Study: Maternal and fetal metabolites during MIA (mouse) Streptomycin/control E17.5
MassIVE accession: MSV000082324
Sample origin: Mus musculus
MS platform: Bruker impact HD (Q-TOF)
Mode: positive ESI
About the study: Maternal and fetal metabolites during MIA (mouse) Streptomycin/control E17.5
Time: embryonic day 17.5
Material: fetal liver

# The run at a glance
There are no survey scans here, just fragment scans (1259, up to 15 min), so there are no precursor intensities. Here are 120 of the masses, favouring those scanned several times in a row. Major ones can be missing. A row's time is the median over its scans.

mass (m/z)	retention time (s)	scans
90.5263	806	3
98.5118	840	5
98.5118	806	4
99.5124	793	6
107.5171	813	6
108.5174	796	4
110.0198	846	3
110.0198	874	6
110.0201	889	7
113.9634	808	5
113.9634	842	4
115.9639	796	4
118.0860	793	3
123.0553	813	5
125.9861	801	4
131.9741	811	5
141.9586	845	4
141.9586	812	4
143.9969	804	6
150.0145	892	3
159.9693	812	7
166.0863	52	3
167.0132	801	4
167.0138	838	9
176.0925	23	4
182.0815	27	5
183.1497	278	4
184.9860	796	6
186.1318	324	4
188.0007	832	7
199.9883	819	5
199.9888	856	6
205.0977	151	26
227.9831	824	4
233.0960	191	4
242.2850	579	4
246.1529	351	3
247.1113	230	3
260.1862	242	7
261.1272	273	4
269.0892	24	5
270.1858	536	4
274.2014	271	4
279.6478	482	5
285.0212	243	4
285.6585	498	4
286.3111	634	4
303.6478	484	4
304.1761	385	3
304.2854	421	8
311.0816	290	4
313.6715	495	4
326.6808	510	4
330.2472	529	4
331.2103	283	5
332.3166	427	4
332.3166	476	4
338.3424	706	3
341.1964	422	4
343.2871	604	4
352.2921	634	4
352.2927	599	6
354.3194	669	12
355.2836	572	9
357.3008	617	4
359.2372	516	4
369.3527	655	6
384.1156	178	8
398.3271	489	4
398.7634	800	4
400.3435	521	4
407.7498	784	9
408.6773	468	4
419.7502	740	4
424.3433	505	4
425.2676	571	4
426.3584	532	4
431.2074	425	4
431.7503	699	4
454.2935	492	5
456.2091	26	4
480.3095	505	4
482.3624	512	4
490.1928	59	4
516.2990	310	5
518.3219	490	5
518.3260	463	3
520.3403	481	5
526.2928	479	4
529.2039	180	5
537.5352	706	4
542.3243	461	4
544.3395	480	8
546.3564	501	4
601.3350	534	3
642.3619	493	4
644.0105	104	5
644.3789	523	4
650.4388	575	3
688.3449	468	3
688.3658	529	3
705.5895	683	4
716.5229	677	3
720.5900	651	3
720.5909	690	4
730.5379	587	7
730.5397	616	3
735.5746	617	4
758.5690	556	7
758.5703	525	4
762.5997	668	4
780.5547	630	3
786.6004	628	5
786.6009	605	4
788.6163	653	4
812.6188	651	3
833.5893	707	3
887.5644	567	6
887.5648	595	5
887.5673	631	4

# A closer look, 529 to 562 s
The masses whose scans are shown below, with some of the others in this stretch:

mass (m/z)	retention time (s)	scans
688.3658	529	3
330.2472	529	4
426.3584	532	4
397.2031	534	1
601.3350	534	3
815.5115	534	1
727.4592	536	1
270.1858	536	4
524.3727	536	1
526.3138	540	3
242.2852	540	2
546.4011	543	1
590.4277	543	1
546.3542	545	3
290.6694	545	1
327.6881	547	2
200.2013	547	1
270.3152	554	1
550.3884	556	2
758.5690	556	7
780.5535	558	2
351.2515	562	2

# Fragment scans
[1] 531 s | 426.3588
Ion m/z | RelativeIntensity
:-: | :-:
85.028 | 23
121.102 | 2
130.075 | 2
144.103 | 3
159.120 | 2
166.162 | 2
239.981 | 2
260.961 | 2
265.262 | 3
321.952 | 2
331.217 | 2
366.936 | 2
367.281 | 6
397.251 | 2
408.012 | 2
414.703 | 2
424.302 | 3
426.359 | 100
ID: The ion is C25H48NO4+. Confidence 0.99.
Assigned peaks: m/z 85.028 C4H5O2+ | m/z 121.102 C9H13+ | m/z 144.103 C7H14NO2+ | m/z 426.359 C25H48NO4+ (precursor)

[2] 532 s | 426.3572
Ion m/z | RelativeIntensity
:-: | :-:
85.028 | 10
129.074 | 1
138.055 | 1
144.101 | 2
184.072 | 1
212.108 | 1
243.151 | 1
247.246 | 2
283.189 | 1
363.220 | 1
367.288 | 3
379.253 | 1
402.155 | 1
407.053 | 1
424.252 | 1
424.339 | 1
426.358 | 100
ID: acylcarnitine; CAR 18:1; C25H47NO4; [M+H]+. The chain is known only by its carbons and double bonds.
Assigned peaks: m/z 85.028 C4H5O2+ | m/z 138.055 C7H8NO2+ | m/z 283.189 C16H27O4+ | m/z 367.288 C22H39O4+ loss of C3H9N | m/z 426.358 C25H48NO4+ (precursor)

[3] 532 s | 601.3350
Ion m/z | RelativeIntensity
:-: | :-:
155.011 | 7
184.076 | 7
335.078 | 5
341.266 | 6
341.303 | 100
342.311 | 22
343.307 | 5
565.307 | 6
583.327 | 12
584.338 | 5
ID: [M+H]+ of LPI 18:0, C27H53O12P. Confidence 0.91.
Assigned peaks: m/z 155.011 C3H8O5P+ | m/z 341.303 C21H41O3+ | m/z 583.327 C27H52O11P+ loss of H2O

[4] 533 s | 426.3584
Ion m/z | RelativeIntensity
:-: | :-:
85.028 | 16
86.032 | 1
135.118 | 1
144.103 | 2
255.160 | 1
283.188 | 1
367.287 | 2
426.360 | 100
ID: The ion is C25H48NO4+. Confidence 1.00.
Assigned peaks: m/z 85.028 C4H5O2+ | m/z 135.118 C10H15+ | m/z 144.103 C7H14NO2+ | m/z 255.160 C14H23O4+ | m/z 367.287 C22H39O4+ loss of C3H9N | m/z 426.360 C25H48NO4+ (precursor)

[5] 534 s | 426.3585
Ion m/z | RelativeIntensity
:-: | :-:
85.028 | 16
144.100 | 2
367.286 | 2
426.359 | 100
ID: The ion is C25H48NO4+. Confidence 1.00.
Assigned peaks: m/z 85.028 C4H5O2+ | m/z 367.286 C22H39O4+ loss of C3H9N | m/z 426.359 C25H48NO4+ (precursor)

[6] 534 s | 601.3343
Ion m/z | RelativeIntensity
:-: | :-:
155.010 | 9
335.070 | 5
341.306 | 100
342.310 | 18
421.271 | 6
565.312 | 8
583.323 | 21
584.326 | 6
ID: [M+H]+ of LPI 18:0, C27H53O12P. Confidence 0.94.
Assigned peaks: m/z 155.010 C3H8O5P+ | m/z 341.306 C21H41O3+ | m/z 421.271 C21H42O6P+ | m/z 565.312 C27H50O10P+ loss of 2 H2O | m/z 583.323 C27H52O11P+ loss of H2O

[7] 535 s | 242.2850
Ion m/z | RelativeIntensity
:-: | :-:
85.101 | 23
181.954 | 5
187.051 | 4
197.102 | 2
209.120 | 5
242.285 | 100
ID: The ion is C16H36N+. Confidence 1.00.
Assigned peaks: m/z 85.101 C6H13+ | m/z 242.285 C16H36N+ (precursor)

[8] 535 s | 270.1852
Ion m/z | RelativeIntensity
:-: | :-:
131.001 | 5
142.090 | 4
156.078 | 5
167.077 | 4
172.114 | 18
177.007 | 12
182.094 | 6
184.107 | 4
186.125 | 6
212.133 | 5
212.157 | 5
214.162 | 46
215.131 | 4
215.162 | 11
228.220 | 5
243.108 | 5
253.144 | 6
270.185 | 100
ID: Ion C18H24NO+, likely [M+H]+ of C18H23NO; structure open.

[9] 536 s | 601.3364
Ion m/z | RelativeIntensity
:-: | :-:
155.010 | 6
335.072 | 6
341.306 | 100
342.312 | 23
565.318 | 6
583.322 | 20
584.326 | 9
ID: [M+H]+ of LPI 18:0, C27H53O12P. Confidence 0.93.
Assigned peaks: m/z 155.010 C3H8O5P+ | m/z 341.306 C21H41O3+ | m/z 565.318 C27H50O10P+ loss of 2 H2O | m/z 583.322 C27H52O11P+ loss of H2O

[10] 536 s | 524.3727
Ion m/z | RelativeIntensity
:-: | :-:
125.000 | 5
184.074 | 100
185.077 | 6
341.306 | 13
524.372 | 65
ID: The ion is C26H55NO7P+. Confidence 1.00.
Assigned peaks: m/z 125.000 C2H6O4P+ | m/z 184.074 C5H15NO4P+ | m/z 341.306 C21H41O3+ | m/z 524.372 C26H55NO7P+ (precursor)

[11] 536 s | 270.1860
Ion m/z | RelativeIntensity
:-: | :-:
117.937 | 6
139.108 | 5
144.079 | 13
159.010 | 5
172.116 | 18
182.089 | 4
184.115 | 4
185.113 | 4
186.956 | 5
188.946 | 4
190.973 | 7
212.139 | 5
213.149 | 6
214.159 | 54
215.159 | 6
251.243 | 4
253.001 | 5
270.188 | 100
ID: The ion is C18H24NO+. A better scan would help confirm this.

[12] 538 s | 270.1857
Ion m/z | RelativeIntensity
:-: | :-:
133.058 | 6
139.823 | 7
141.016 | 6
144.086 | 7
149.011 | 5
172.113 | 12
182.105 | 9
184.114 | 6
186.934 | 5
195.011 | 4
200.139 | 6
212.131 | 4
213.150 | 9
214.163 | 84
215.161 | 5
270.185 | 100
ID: The ion is C18H24NO+. A better scan would help confirm this.

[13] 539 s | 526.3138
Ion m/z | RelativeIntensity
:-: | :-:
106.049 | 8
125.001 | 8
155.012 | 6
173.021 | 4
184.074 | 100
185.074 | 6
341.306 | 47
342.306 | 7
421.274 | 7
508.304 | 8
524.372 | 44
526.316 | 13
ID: Likely the lipid LPS 18:0 (C24H48NO9P, [M+H]+). Confidence 0.87.
Assigned peaks: m/z 106.049 C3H8NO3+ | m/z 125.001 C2H6O4P+ | m/z 173.021 C3H10O6P+ | m/z 184.074 C5H15NO4P+ | m/z 341.306 C21H41O3+ | m/z 421.274 C21H42O6P+ | m/z 508.304 C24H47NO8P+ loss of H2O | m/z 526.316 C24H49NO9P+ (precursor)

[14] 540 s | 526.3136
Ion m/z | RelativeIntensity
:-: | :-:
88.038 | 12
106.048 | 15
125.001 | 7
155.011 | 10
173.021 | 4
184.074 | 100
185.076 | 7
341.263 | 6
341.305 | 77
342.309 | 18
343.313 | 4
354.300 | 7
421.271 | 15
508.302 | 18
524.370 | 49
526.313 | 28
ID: [M+H]+ of LPS 18:0, C24H48NO9P. Confidence 0.91.
Assigned peaks: m/z 88.038 C3H6NO2+ | m/z 125.001 C2H6O4P+ | m/z 155.011 C3H8O5P+ | m/z 173.021 C3H10O6P+ | m/z 184.074 C5H15NO4P+ | m/z 341.305 C21H41O3+ | m/z 354.300 C21H40NO3+ | m/z 421.271 C21H42O6P+ | m/z 508.302 C24H47NO8P+ loss of H2O | m/z 526.313 C24H49NO9P+ (precursor)

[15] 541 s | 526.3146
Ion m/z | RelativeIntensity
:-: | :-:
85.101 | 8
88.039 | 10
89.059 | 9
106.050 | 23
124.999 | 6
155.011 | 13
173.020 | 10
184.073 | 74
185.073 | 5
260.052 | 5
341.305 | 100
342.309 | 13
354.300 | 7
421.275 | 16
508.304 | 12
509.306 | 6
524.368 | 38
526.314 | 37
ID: Likely the lipid LPS 18:0 (C24H48NO9P, [M+H]+). Confidence 0.90.
Assigned peaks: m/z 85.101 C6H13+ | m/z 88.039 C3H6NO2+ | m/z 89.059 C4H9O2+ | m/z 106.050 C3H8NO3+ | m/z 155.011 C3H8O5P+ | m/z 173.020 C3H10O6P+ | m/z 184.073 C5H15NO4P+ | m/z 341.305 C21H41O3+ | m/z 354.300 C21H40NO3+ | m/z 421.275 C21H42O6P+ | m/z 508.304 C24H47NO8P+ loss of H2O | m/z 526.314 C24H49NO9P+ (precursor)

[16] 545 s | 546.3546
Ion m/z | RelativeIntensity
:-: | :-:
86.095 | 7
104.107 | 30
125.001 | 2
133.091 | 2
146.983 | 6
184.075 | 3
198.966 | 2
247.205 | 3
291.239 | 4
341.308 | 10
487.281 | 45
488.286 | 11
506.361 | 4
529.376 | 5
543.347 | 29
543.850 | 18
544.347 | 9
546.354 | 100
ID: Likely the lipid LPC 18:0 (C26H54NO7P, [M+Na]+). Confidence 0.84.
Assigned peaks: m/z 104.107 C5H14NO+ | m/z 146.983 C2H5NaO4P+ | m/z 184.075 C12H10NO+ | m/z 341.308 C21H41O3+ | m/z 487.281 C23H45NaO7P+ loss of C3H9N | m/z 546.354 C26H54NNaO7P+ (precursor)

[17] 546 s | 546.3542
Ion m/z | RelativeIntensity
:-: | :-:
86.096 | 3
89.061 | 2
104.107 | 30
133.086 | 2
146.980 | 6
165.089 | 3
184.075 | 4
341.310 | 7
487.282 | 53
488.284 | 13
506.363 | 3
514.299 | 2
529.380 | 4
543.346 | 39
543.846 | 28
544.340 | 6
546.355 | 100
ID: Likely the lipid LPC 18:0 (C26H54NO7P, [M+Na]+).

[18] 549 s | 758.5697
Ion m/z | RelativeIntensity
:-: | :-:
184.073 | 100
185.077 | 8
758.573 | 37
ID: Level 3: PC 34:2 | C42H80NO8P | [M+H]+.
Assigned peaks: m/z 184.073 C5H15NO4P+ | m/z 758.573 C42H81NO8P+ (precursor)

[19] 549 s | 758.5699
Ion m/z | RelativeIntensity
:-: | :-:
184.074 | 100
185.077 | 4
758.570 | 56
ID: A weak lead: PC 34:2, C42H80NO8P, [M+H]+. Confidence 0.54.
Assigned peaks: m/z 184.074 C5H15NO4P+ | m/z 758.570 C42H81NO8P+ (precursor)

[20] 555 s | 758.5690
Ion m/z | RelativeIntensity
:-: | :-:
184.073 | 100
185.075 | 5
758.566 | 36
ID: Level 3: PC 34:2 | C42H80NO8P | [M+H]+. Only the total of carbons and double bonds is known.
Assigned peaks: m/z 184.073 C5H15NO4P+ | m/z 758.566 C42H81NO8P+ (precursor)

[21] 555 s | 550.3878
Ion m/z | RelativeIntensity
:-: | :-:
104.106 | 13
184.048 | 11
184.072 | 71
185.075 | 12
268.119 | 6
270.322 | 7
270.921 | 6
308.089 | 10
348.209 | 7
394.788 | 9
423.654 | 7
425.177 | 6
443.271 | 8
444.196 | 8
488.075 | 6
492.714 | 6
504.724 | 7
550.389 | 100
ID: LPC 20:1, C28H56NO7P, [M+H]+; lysophosphatidylcholine by its class-specific fragments.
Assigned peaks: m/z 104.106 C5H14NO+ | m/z 550.389 C28H57NO7P+ (precursor)

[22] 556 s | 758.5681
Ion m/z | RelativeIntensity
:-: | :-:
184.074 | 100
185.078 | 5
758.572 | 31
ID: Level 3: PC 34:2 | C42H80NO8P | [M+H]+.
Assigned peaks: m/z 184.074 C5H15NO4P+ | m/z 758.572 C42H81NO8P+ (precursor)

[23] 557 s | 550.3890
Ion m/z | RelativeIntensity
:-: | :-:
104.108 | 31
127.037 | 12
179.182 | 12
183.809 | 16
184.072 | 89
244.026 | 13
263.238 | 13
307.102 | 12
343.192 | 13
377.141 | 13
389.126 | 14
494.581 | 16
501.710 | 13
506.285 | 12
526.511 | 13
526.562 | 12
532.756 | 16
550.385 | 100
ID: LPC 20:1, C28H56NO7P, [M+H]+; lysophosphatidylcholine by its class-specific fragments.
Assigned peaks: m/z 104.108 C5H14NO+ | m/z 263.238 C18H31O+ | m/z 550.385 C28H57NO7P+ (precursor)

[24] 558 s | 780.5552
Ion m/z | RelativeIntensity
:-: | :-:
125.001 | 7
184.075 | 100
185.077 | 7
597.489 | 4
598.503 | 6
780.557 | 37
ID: Appears at about the same time as scan 18, and together they fit one molecule, C42H80NO8P, as [M+H]+ there and [M+Na]+ here. So this ion is probably C42H80NNaO8P+.

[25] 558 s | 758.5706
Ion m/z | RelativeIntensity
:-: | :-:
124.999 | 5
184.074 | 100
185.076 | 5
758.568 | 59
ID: Lipid: PC 34:2 (C42H80NO8P, [M+H]+).
Assigned peaks: m/z 184.074 C5H15NO4P+ | m/z 758.568 C42H81NO8P+ (precursor)

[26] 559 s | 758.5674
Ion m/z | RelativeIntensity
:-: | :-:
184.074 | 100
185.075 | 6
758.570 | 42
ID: Lipid: PC 34:2 (C42H80NO8P, [M+H]+). Sum composition; the individual chains are not resolved.
Assigned peaks: m/z 184.074 C5H15NO4P+ | m/z 758.570 C42H81NO8P+ (precursor)

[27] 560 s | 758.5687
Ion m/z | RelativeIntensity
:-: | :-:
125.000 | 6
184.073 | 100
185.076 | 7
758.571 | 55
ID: PC 34:2, C42H80NO8P, [M+H]+; phosphatidylcholine by its class-specific fragments.
Assigned peaks: m/z 125.000 C2H6O4P+ | m/z 184.073 C5H15NO4P+ | m/z 758.571 C42H81NO8P+ (precursor)

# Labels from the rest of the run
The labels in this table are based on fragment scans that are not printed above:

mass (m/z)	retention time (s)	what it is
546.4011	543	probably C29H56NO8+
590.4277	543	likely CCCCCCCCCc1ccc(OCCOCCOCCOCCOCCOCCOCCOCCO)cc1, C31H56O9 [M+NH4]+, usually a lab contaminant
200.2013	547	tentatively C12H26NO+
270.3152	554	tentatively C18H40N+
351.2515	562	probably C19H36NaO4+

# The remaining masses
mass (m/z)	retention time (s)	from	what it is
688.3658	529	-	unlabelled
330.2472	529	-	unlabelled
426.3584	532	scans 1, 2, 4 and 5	CAR 18:1, C25H47NO4 [M+H]+
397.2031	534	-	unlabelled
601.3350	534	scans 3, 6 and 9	LPI 18:0, C27H53O12P [M+H]+
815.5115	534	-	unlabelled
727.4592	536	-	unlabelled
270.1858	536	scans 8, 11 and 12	probably C18H23NO [M+H]+
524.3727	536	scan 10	C26H55NO7P+
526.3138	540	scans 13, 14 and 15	likely LPS 18:0, C24H48NO9P [M+H]+
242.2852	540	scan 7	C16H36N+
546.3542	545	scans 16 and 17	likely LPC 18:0, C26H54NO7P [M+Na]+
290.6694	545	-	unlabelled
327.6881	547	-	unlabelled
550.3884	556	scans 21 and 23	LPC 20:1, C28H56NO7P [M+H]+
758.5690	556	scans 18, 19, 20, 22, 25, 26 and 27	PC 34:2, C42H80NO8P [M+H]+
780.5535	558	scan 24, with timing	probably [M+Na]+ of the molecule that gives 758.5690 (PC 34:2)

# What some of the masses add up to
- At 556 s, 2 masses probably come from one molecule, PC 34:2 (C42H80NO8P): 758.5690 [M+H]+ and 780.5535 [M+Na]+.